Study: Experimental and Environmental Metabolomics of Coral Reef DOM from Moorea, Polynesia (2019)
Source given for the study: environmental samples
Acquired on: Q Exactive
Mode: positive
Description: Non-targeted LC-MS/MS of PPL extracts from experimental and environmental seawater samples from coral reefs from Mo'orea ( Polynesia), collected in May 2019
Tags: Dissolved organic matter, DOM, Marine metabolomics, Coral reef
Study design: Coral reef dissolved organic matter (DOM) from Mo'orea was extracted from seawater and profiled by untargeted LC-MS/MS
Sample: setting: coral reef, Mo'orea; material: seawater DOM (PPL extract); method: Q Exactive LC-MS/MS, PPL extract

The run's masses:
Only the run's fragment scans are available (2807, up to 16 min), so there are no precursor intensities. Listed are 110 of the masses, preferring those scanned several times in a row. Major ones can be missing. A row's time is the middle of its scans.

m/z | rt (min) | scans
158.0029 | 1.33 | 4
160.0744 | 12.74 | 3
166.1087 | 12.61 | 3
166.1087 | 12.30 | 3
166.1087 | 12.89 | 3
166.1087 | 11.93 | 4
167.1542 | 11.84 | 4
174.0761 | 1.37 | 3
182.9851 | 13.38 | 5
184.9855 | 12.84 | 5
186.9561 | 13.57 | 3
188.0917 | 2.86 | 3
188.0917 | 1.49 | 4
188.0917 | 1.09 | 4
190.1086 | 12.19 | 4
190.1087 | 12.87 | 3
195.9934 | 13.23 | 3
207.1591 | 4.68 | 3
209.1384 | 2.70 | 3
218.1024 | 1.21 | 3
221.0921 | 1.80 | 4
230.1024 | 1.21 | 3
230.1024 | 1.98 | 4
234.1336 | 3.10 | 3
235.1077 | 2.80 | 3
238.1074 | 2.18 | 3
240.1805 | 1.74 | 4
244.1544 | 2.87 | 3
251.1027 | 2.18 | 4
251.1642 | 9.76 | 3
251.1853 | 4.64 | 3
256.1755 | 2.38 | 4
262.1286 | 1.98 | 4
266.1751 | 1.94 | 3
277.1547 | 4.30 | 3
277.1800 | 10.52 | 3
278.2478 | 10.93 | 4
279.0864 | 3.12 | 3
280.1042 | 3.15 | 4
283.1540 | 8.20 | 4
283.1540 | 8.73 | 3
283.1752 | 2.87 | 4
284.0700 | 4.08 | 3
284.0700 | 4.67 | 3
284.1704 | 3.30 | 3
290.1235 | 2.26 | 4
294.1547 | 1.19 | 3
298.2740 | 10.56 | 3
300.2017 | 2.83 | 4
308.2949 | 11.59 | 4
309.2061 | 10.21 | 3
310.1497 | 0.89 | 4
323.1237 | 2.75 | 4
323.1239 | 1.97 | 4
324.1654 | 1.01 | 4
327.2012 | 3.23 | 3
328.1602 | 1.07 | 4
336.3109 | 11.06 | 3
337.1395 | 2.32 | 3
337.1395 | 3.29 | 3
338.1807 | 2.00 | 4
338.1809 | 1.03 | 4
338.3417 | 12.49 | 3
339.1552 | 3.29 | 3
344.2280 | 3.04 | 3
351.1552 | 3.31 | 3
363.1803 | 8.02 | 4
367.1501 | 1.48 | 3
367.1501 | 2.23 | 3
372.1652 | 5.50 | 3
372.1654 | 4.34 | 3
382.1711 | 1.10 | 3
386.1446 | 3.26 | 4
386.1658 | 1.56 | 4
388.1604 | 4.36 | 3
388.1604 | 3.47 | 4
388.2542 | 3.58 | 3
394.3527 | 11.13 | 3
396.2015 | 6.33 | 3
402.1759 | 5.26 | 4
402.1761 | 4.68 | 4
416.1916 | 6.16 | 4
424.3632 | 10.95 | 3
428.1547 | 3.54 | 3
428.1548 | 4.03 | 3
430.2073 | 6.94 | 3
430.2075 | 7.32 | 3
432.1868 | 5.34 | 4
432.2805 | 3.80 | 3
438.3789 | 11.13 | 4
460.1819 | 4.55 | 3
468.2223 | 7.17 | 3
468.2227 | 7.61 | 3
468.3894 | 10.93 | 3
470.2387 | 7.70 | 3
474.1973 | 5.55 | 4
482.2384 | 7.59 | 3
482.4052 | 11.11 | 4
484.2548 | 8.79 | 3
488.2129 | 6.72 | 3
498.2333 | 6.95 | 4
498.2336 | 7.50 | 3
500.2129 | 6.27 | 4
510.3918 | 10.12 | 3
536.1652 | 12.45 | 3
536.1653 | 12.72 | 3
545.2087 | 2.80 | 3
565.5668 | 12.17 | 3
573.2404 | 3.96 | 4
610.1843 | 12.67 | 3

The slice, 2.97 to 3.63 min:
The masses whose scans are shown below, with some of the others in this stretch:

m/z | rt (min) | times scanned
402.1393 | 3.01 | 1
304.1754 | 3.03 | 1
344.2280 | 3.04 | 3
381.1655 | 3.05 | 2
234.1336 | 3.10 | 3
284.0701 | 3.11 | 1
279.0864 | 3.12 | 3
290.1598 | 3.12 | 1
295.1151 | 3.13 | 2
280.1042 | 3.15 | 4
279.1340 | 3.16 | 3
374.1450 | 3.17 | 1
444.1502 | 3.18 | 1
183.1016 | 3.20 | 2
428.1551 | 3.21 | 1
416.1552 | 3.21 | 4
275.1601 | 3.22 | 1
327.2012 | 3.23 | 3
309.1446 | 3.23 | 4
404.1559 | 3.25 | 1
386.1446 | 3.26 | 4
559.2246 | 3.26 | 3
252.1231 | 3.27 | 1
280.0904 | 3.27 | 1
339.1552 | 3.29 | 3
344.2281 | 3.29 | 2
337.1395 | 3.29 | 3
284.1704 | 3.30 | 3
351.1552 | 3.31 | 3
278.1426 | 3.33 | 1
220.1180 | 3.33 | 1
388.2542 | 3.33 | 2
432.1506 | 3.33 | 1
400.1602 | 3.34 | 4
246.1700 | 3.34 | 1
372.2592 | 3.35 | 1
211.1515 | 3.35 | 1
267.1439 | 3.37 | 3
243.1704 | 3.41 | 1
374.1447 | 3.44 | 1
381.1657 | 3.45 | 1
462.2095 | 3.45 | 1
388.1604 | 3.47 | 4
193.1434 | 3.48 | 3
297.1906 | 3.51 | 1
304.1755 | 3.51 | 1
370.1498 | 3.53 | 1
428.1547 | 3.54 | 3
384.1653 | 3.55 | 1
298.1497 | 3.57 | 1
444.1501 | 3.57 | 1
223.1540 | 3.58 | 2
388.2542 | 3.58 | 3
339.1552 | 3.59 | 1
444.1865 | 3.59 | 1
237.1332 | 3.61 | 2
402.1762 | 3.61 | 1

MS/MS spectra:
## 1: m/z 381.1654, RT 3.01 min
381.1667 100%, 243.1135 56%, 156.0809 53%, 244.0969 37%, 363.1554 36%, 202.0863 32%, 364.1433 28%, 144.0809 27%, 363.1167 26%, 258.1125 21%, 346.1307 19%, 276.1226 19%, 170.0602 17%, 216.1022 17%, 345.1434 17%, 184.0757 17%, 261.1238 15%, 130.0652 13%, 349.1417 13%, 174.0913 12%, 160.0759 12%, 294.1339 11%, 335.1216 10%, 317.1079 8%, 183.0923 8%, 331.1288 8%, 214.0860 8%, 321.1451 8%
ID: Mass differences fit H2O to 363.1554, 2 H2O to 345.1434, C2H4O2 to 321.1451. Formula candidates: C18H25N2O7+, score 0.89. The first would be C18H24N2O7 as [M+H]+. If C18H25N2O7+: fragments: 363.1554 C18H23N2O6+, 331.1288 C17H19N2O5+, 321.1451 C16H21N2O5+, 294.1339 C15H20NO5+, 276.1226 C15H18NO4+, 261.1238 C14H17N2O3+, 258.1125 C15H16NO3+, 244.0969 C14H14NO3+, 243.1135 C14H15N2O2+, 216.1022 C13H14NO2+, 214.0860 C13H12NO2+, 202.0863 C12H12NO2+, 184.0757 C12H10NO+, 183.0923 C12H11N2+, 174.0913 C11H12NO+, 170.0602 C11H8NO+, 160.0759 C10H10NO+, 156.0809 C11H10N+, 144.0809 C10H10N+, 130.0652 C9H8N+. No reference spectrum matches. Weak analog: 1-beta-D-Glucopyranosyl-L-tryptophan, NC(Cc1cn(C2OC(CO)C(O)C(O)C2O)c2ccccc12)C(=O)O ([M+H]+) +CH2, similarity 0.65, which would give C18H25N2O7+.

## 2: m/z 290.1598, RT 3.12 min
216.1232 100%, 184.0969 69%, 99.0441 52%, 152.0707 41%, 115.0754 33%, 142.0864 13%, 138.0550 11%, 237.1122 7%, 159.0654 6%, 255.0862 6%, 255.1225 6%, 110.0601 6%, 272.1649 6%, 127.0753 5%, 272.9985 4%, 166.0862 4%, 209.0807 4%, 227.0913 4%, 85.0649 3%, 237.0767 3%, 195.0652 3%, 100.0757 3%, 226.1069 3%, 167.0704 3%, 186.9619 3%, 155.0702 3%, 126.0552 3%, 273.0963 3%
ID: Best ion formula, uncertain: C13H24NO6+.
Fragment ions: 99.0441 C5H7O2+; 110.0601 C6H8NO+; 115.0754 C6H11O2+; 127.0753 C7H11O2+; 138.0550 C7H8NO2+; 142.0864 C7H12NO2+; 152.0707 C8H10NO2+; 159.0654 C7H11O4+; 184.0969 C9H14NO3+; 216.1232 C10H18NO4+; 237.1122 C13H17O4+; 255.1225 C13H19O5+

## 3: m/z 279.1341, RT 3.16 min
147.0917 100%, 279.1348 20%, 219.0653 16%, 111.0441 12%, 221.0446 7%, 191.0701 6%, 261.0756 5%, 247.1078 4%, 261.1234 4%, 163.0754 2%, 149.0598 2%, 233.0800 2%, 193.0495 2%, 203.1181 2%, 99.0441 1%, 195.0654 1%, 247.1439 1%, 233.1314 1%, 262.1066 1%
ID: Ion formula C14H19N2O4+; adduct and structure open.
Fragment ions: 111.0441 C6H7O2+; 147.0917 C9H11N2+; 191.0701 C11H11O3+; 219.0653 C12H11O4+; 247.1078 C13H15N2O3+; 261.1234 C14H17N2O3+; 279.1348 C14H19N2O4+ (precursor)

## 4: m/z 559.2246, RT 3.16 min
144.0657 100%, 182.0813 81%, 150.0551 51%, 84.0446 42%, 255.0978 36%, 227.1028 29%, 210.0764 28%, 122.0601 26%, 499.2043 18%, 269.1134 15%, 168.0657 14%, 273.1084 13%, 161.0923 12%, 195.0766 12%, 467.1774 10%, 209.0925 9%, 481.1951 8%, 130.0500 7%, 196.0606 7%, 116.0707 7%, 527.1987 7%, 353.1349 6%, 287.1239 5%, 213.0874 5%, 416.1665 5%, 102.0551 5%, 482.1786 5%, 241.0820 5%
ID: Ion C23H35N4O12+, likely [M+H]+ of C23H34N4O12; structure open.
Fragment ions: 84.0446 C4H6NO+; 102.0551 C4H8NO2+; 116.0707 C5H10NO2+; 122.0601 C7H8NO+; 130.0500 C5H8NO3+; 144.0657 C6H10NO3+; 150.0551 C8H8NO2+; 161.0923 C6H13N2O3+; 168.0657 C8H10NO3+; 182.0813 C9H12NO3+; 195.0766 C9H11N2O3+; 196.0606 C9H10NO4+; 209.0925 C10H13N2O3+; 210.0764 C10H12NO4+; 213.0874 C9H13N2O4+; 227.1028 C10H15N2O4+; 241.0820 C10H13N2O5+; 255.0978 C11H15N2O5+; 269.1134 C12H17N2O5+; 273.1084 C11H17N2O6+; 287.1239 C12H19N2O6+; 353.1349 C16H21N2O7+; 416.1665 C17H26N3O9+; 467.1774 C20H27N4O9+; 499.2043 C21H31N4O10+; 527.1987 C22H31N4O11+

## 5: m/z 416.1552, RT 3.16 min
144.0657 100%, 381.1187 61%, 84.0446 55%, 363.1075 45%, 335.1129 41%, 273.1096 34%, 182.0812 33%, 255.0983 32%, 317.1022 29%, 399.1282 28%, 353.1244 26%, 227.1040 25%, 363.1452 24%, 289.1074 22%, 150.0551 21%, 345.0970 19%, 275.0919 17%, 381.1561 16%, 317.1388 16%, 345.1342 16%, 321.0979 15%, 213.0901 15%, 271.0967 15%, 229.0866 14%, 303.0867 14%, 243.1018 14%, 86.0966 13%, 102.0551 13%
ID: Ion formula C18H26NO10+; adduct and structure open.
Fragment ions: 150.0551 C8H8NO2+; 182.0812 C9H12NO3+; 243.1018 C15H15O3+; 271.0967 C16H15O4+; 275.0919 C15H15O5+; 289.1074 C16H17O5+; 303.0867 C16H15O6+; 317.1022 C17H17O6+; 321.0979 C16H17O7+; 335.1129 C17H19O7+; 345.0970 C18H17O7+; 363.1075 C18H19O8+; 381.1187 C18H21O9+; 399.1282 C18H23O10+

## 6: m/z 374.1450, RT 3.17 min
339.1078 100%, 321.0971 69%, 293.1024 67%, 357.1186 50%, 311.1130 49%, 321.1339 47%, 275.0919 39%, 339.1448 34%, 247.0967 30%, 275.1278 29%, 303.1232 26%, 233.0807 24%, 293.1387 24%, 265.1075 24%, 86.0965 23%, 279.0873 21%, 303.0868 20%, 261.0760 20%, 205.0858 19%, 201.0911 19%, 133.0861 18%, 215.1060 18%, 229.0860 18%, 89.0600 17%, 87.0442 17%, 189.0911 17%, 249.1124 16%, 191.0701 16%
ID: Ion formula C16H24NO9+; adduct and structure open.
Fragment ions: 87.0442 C4H7O2+; 89.0600 C4H9O2+; 133.0861 C6H13O3+; 189.0911 C12H13O2+; 191.0701 C11H11O3+; 201.0911 C13H13O2+; 205.0858 C12H13O3+; 215.1060 C14H15O2+; 229.0860 C14H13O3+; 233.0807 C13H13O4+; 247.0967 C14H15O4+; 249.1124 C14H17O4+; 261.0760 C14H13O5+; 265.1075 C14H17O5+; 275.0919 C15H15O5+; 279.0873 C14H15O6+; 293.1024 C15H17O6+; 303.0868 C16H15O6+; 311.1130 C15H19O7+; 321.0971 C16H17O7+; 339.1078 C16H19O8+; 357.1186 C16H21O9+

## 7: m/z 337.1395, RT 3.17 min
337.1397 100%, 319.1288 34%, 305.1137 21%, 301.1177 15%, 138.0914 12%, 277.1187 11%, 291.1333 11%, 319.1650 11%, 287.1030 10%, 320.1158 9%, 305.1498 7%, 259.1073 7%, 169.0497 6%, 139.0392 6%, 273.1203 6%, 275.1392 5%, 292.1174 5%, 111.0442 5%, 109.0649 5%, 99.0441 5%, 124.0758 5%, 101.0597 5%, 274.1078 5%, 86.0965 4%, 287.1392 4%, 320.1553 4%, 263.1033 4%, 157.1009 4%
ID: Ion formula C16H21N2O6+; adduct and structure open.
Fragment ions: 86.0965 C5H12N+; 99.0441 C5H7O2+; 101.0597 C5H9O2+; 109.0649 C7H9O+; 111.0442 C6H7O2+; 124.0758 C7H10NO+; 138.0914 C8H12NO+; 139.0392 C7H7O3+; 157.1009 C12H13+; 169.0497 C8H9O4+; 259.1073 C14H15N2O3+; 263.1033 C13H15N2O4+; 273.1203 C12H19NO6+•; 274.1078 C15H16NO4+; 275.1392 C15H19N2O3+; 277.1187 C14H17N2O4+; 287.1030 C15H15N2O4+; 291.1333 C15H19N2O4+; 292.1174 C15H18NO5+; 301.1177 C16H17N2O4+; 305.1137 C15H17N2O5+; 319.1288 C16H19N2O5+; 337.1397 C16H21N2O6+ (precursor)

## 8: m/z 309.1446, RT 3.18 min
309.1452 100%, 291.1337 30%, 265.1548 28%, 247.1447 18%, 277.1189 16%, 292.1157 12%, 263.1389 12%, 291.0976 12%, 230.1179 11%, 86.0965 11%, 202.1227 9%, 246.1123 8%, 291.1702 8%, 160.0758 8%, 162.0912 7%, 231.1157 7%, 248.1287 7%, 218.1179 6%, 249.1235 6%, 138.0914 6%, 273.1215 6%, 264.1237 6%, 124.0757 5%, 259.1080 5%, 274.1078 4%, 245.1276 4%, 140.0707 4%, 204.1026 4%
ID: Ion formula C15H21N2O5+; adduct and structure open.
Fragment ions: 86.0965 C5H12N+; 124.0757 C7H10NO+; 138.0914 C8H12NO+; 140.0707 C7H10NO2+; 160.0758 C10H10NO+; 162.0912 C10H12NO+; 202.1227 C13H16NO+; 204.1026 C12H14NO2+; 218.1179 C13H16NO2+; 230.1179 C14H16NO2+; 245.1276 C14H17N2O2+; 246.1123 C14H16NO3+; 247.1447 C14H19N2O2+; 248.1287 C14H18NO3+; 249.1235 C13H17N2O3+; 259.1080 C14H15N2O3+; 263.1389 C14H19N2O3+; 264.1237 C14H18NO4+; 265.1548 C14H21N2O3+; 274.1078 C15H16NO4+; 277.1189 C14H17N2O4+; 291.1337 C15H19N2O4+; 309.1452 C15H21N2O5+ (precursor)

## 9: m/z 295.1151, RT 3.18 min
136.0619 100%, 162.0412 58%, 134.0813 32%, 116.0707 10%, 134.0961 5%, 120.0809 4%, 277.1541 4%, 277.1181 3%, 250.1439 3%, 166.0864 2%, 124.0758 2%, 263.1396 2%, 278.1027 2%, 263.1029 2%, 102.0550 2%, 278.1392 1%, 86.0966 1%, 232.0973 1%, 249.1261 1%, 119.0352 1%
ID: Ion C11H15N6O4+, likely [M+H]+ of C11H14N6O4; structure open.
Fragment ions: 116.0707 C5H10NO2+; 120.0809 C8H10N+; 134.0813 C5H12NO3+; 136.0619 C5H6N5+; 162.0412 C6H4N5O+
Possible structures for C11H14N6O4 [M+H]+ (probability): COC(=O)C(NC(=O)Nc1ncnc2nc[nH]c12)C(C)O (in silico) (0.21); none of these (0.79)

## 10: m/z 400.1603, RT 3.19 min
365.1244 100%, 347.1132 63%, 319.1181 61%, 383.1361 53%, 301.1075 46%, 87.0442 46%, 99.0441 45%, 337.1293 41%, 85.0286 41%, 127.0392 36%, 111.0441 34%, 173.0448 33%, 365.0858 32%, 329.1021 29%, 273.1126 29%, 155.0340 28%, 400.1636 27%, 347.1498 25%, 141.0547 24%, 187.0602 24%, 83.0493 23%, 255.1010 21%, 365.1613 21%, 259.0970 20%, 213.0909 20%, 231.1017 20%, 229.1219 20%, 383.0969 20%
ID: Ion formula C18H26NO9+; adduct and structure open.
Fragment ions: 83.0493 C5H7O+; 85.0286 C4H5O2+; 87.0442 C4H7O2+; 99.0441 C5H7O2+; 111.0441 C6H7O2+; 127.0392 C6H7O3+; 141.0547 C7H9O3+; 155.0340 C7H7O4+; 173.0448 C7H9O5+; 187.0602 C8H11O5+; 213.0909 C14H13O2+; 229.1219 C15H17O2+; 231.1017 C14H15O3+; 255.1010 C16H15O3+; 259.0970 C15H15O4+; 273.1126 C16H17O4+; 301.1075 C17H17O5+; 319.1181 C17H19O6+; 329.1021 C18H17O6+; 337.1293 C17H21O7+; 347.1132 C18H19O7+; 365.1244 C18H21O8+; 400.1636 C18H26NO9+ (precursor)

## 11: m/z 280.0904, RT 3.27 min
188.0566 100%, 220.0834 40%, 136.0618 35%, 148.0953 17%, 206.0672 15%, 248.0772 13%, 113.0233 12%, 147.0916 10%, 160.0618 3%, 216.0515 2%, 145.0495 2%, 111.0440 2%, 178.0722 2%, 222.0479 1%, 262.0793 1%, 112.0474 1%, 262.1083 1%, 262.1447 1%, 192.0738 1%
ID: Best ion formula, uncertain: C14H15O6+. What was isolated is the M+1 isotope of that ion.

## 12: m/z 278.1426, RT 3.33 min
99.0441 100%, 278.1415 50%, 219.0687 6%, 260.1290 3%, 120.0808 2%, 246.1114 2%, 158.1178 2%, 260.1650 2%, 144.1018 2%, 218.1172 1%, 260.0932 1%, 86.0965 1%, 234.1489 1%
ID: Formula candidates: C12H24NO4S+, score 0.58. The first would be C12H23NO4S as [M+H]+. If C12H24NO4S+: peaks explained: 219.0687 C9H15O4S+, 99.0441 C5H7O2+. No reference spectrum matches.

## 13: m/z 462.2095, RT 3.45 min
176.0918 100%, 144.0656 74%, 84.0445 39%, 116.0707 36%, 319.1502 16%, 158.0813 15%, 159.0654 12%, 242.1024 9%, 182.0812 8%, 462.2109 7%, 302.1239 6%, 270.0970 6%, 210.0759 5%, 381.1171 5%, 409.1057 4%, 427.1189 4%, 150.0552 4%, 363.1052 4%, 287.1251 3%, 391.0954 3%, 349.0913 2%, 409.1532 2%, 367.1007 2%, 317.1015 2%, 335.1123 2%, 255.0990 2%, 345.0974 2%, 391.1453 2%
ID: Small ions: 159.0654 C7H11O4+, 158.0813 C7H12NO3+, 144.0656 C6H10NO3+, 116.0707 C5H10NO2+, 84.0445 C4H6NO+. Often a marker: 84.0445 (glutamate or glutamine fragment); isomers are possible. Formula candidates: C22H33NNaO8+, score 0.14. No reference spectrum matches.

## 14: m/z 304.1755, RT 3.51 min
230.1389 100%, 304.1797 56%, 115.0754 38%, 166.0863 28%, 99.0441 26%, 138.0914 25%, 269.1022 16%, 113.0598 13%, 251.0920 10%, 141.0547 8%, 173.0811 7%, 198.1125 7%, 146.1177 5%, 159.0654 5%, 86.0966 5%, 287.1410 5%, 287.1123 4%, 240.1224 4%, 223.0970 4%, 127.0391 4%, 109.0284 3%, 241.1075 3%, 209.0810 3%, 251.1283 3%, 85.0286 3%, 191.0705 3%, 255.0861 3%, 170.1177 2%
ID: Formula candidates: C14H26NO6+, score 0.56. If C14H26NO6+: assigned product ions: 240.1224 C12H18NO4+, 230.1389 C11H20NO4+, 223.0970 C12H15O4+, 198.1125 C10H16NO3+, 173.0811 C8H13O4+, 166.0863 C9H12NO2+, 159.0654 C7H11O4+, 146.1177 C7H16NO2+, 141.0547 C7H9O3+, 138.0914 C8H12NO+, 115.0754 C6H11O2+, 113.0598 C6H9O2+, 99.0441 C5H7O2+, 86.0966 C5H12N+. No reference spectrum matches.

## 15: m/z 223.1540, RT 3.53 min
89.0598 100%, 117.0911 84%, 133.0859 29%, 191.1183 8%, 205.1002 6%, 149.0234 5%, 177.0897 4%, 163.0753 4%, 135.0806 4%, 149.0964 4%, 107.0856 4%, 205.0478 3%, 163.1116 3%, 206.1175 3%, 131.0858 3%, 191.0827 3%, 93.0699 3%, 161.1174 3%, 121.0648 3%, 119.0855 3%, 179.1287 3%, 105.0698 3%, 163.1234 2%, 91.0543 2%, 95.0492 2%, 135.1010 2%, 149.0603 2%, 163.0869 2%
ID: [M+H]+ of C10H22O5; best candidate, uncertain: 3,6,9,12-Tetraoxatetradecan-1-ol, CCOCCOCCOCCOCCO. Likely class: Organooxygen compounds.
Fragment ions: 89.0598 C4H9O2+; 117.0911 C6H13O2+; 133.0859 C6H13O3+
Possible structures for C10H22O5 [M+H]+ (probability): 3,6,9,12-Tetraoxatetradecan-1-ol, CCOCCOCCOCCOCCO (0.58); none of these (0.42)

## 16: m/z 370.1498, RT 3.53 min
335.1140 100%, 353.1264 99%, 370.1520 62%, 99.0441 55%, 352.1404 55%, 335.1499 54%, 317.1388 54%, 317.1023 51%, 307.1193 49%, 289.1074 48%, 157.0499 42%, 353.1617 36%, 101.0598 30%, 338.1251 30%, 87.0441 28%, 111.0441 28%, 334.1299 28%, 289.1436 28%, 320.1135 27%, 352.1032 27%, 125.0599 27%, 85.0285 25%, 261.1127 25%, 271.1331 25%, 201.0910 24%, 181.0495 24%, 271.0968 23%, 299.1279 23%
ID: Ion formula C17H24NO8+; adduct and structure open.
Fragment ions: 85.0285 C4H5O2+; 87.0441 C4H7O2+; 99.0441 C5H7O2+; 101.0598 C5H9O2+; 111.0441 C6H7O2+; 125.0599 C7H9O2+; 157.0499 C7H9O4+; 181.0495 C9H9O4+; 201.0910 C13H13O2+; 261.1127 C15H17O4+; 271.0968 C16H15O4+; 289.1074 C16H17O5+; 317.1023 C17H17O6+; 320.1135 C16H18NO6+; 370.1520 C17H24NO8+ (precursor)

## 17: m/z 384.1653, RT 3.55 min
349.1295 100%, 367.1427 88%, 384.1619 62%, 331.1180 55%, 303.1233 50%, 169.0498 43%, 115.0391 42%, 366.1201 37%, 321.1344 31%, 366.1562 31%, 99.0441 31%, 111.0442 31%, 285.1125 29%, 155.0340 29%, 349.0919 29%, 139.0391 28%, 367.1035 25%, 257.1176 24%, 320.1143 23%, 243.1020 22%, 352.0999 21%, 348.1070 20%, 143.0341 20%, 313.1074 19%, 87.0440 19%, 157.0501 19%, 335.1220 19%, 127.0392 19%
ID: Mass differences fit H2O + NH3 to 349.1295. Small ions: 169.0498 C8H9O4+, 157.0501 C7H9O4+, 155.0340 C7H7O4+, 143.0341 C6H7O4+, 139.0391 C7H7O3+, 127.0392 C6H7O3+, 115.0391 C5H7O3+, 111.0442 C6H7O2+, 99.0441 C5H7O2+, 87.0440 C4H7O2+. No formula scored well. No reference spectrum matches.

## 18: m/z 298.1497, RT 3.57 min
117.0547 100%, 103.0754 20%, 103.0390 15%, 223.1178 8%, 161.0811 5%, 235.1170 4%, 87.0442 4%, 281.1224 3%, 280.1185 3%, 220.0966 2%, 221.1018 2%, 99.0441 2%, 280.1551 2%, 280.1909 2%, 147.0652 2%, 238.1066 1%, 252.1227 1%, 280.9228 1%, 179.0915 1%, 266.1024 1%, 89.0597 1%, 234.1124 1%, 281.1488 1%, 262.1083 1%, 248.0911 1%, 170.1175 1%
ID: [M+NH4]+ of C11H20O8; best candidate, uncertain: COC(=O)COCCOCCOCCOCC(=O)O. Likely class: Carboxylic acids and derivatives.
Fragment ions: 103.0390 C4H7O3+; 103.0754 C5H11O2+; 117.0547 C5H9O3+; 161.0811 C7H13O4+; 223.1178 C9H19O6+; 235.1170 C10H19O6+
Possible structures for C11H20O8 [M+NH4]+ (probability): COC(=O)COCCOCCOCCOCC(=O)O (0.57); none of these (0.43)

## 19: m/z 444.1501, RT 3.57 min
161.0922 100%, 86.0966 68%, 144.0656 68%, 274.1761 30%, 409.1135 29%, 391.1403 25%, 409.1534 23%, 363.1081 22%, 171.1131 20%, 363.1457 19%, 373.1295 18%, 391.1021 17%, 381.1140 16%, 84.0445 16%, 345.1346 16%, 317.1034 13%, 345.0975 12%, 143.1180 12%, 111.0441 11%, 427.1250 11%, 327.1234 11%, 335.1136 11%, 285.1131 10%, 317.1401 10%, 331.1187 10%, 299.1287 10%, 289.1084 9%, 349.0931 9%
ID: Ion formula C19H26NO11+; adduct and structure open. This scan alone may not settle the call.

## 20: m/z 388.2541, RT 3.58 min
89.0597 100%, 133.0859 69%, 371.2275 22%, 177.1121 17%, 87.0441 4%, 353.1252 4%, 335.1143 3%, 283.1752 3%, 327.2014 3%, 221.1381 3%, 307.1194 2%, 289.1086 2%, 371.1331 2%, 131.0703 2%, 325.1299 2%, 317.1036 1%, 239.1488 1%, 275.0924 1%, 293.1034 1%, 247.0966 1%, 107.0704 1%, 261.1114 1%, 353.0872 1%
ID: [M+NH4]+ of C16H34O9; best candidate, uncertain: Octaethylene glycol, OCCOCCOCCOCCOCCOCCOCCOCCO. Likely class: Organooxygen compounds.
Fragment ions: 87.0441 C4H7O2+; 89.0597 C4H9O2+; 133.0859 C6H13O3+; 177.1121 C8H17O4+; 371.2275 C16H35O9+
Possible structures for C16H34O9 [M+NH4]+ (probability): Octaethylene glycol, OCCOCCOCCOCCOCCOCCOCCOCCO (0.60); none of these (0.40)

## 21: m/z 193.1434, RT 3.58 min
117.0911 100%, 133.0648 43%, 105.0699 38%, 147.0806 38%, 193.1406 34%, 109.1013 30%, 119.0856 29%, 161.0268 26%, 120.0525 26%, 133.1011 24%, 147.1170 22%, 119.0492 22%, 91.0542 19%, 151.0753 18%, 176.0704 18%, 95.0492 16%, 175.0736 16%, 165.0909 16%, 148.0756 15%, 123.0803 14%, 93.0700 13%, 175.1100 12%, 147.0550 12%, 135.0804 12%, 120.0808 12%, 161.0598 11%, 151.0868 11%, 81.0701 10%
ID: Small ions: 120.0808 C8H10N+, 117.0911 C6H13O2+. No formula scored well. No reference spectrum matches.

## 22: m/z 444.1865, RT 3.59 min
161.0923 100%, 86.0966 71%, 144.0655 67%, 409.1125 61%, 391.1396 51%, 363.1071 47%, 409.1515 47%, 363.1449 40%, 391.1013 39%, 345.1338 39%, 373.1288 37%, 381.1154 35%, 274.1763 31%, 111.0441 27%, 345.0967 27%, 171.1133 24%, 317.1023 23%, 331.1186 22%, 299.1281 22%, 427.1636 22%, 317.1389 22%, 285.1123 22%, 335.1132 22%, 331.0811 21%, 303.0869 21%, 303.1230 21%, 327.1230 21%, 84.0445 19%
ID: Ion formula C20H30NO10+; adduct and structure open. This scan alone may not settle the call.
Fragment ions: 111.0441 C6H7O2+; 285.1123 C17H17O4+; 299.1281 C18H19O4+; 303.1230 C17H19O5+; 317.1023 C17H17O6+; 317.1389 C18H21O5+; 327.1230 C19H19O5+; 331.0811 C17H15O7+; 331.1186 C18H19O6+; 335.1132 C17H19O7+; 345.0967 C18H17O7+; 345.1338 C19H21O6+; 363.1071 C18H19O8+; 363.1449 C19H23O7+; 373.1288 C20H21O7+; 391.1396 C20H23O8+

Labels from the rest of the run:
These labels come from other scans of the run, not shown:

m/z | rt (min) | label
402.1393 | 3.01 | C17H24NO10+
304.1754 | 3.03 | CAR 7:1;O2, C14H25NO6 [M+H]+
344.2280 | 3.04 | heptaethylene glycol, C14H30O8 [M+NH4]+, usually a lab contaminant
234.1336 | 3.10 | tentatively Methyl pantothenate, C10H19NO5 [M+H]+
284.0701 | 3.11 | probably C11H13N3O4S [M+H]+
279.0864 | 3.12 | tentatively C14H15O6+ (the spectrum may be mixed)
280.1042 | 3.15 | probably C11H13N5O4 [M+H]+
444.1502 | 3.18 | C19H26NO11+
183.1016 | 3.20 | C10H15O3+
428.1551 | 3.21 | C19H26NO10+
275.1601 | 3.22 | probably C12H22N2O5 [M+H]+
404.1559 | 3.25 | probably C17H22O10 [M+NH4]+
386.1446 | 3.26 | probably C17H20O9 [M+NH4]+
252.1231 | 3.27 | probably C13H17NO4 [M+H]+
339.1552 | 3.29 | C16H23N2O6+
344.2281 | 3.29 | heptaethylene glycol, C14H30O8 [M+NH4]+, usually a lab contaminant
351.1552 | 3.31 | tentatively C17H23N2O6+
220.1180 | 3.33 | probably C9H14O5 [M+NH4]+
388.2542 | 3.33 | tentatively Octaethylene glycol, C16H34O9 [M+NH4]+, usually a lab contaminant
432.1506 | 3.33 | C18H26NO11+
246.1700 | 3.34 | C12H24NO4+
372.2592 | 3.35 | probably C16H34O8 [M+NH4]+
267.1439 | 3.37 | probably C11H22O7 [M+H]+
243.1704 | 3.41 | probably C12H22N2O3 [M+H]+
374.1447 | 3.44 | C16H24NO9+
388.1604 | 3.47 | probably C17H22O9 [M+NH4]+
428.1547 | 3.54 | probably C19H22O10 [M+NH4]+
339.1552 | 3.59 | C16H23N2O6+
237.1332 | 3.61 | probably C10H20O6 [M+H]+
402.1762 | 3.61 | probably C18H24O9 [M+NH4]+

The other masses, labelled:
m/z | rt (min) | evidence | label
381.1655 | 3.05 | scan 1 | unknown
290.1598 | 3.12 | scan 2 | tentatively C13H24NO6+
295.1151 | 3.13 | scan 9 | probably C11H14N6O4 [M+H]+
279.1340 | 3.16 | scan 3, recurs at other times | C14H19N2O4+ (perhaps background, or a peak's tail)
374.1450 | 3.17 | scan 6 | C16H24NO9+
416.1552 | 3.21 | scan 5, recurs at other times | C18H26NO10+ (perhaps background, or a peak's tail)
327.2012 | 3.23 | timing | probably [M+H]+ of the molecule that gives 344.2281 (heptaethylene glycol), usually a lab contaminant
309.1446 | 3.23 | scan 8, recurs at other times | C15H21N2O5+ (perhaps background, or a peak's tail)
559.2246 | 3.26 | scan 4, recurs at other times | probably C23H34N4O12 [M+H]+ (perhaps background, or a peak's tail)
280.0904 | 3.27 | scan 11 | perhaps an isotope peak of C14H15O6+
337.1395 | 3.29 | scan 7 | C16H21N2O6+
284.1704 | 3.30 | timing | probably [M+NH4]+ of the molecule that gives 267.1439 (C11H22O7)
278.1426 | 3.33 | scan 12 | unknown
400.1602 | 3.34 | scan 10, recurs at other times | C18H26NO9+ (perhaps background, or a peak's tail)
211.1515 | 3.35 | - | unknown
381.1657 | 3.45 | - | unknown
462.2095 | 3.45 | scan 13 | unknown
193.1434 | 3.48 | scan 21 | unknown
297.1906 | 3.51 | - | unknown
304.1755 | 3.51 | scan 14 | unknown
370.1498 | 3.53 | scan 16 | C17H24NO8+
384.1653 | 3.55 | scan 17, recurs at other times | unknown (perhaps background, or a peak's tail)
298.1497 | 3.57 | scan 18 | tentatively COC(=O)COCCOCCOCCOCC(=O)O, C11H20O8 [M+NH4]+, usually a lab contaminant
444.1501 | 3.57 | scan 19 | probably C19H26NO11+
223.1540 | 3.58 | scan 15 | tentatively 3,6,9,12-Tetraoxatetradecan-1-ol, C10H22O5 [M+H]+, usually a lab contaminant
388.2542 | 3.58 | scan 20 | tentatively Octaethylene glycol, C16H34O9 [M+NH4]+, usually a lab contaminant
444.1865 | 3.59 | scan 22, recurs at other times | probably C20H30NO10+ (perhaps background, or a peak's tail)

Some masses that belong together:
- At 3.29 min, 2 masses probably come from one molecule, heptaethylene glycol (C14H30O8), usually a lab contaminant: 344.2281 [M+NH4]+ and 327.2012 [M+H]+.
- At 3.37 min, 2 masses probably come from one molecule, C11H22O7: 267.1439 [M+H]+ and 284.1704 [M+NH4]+.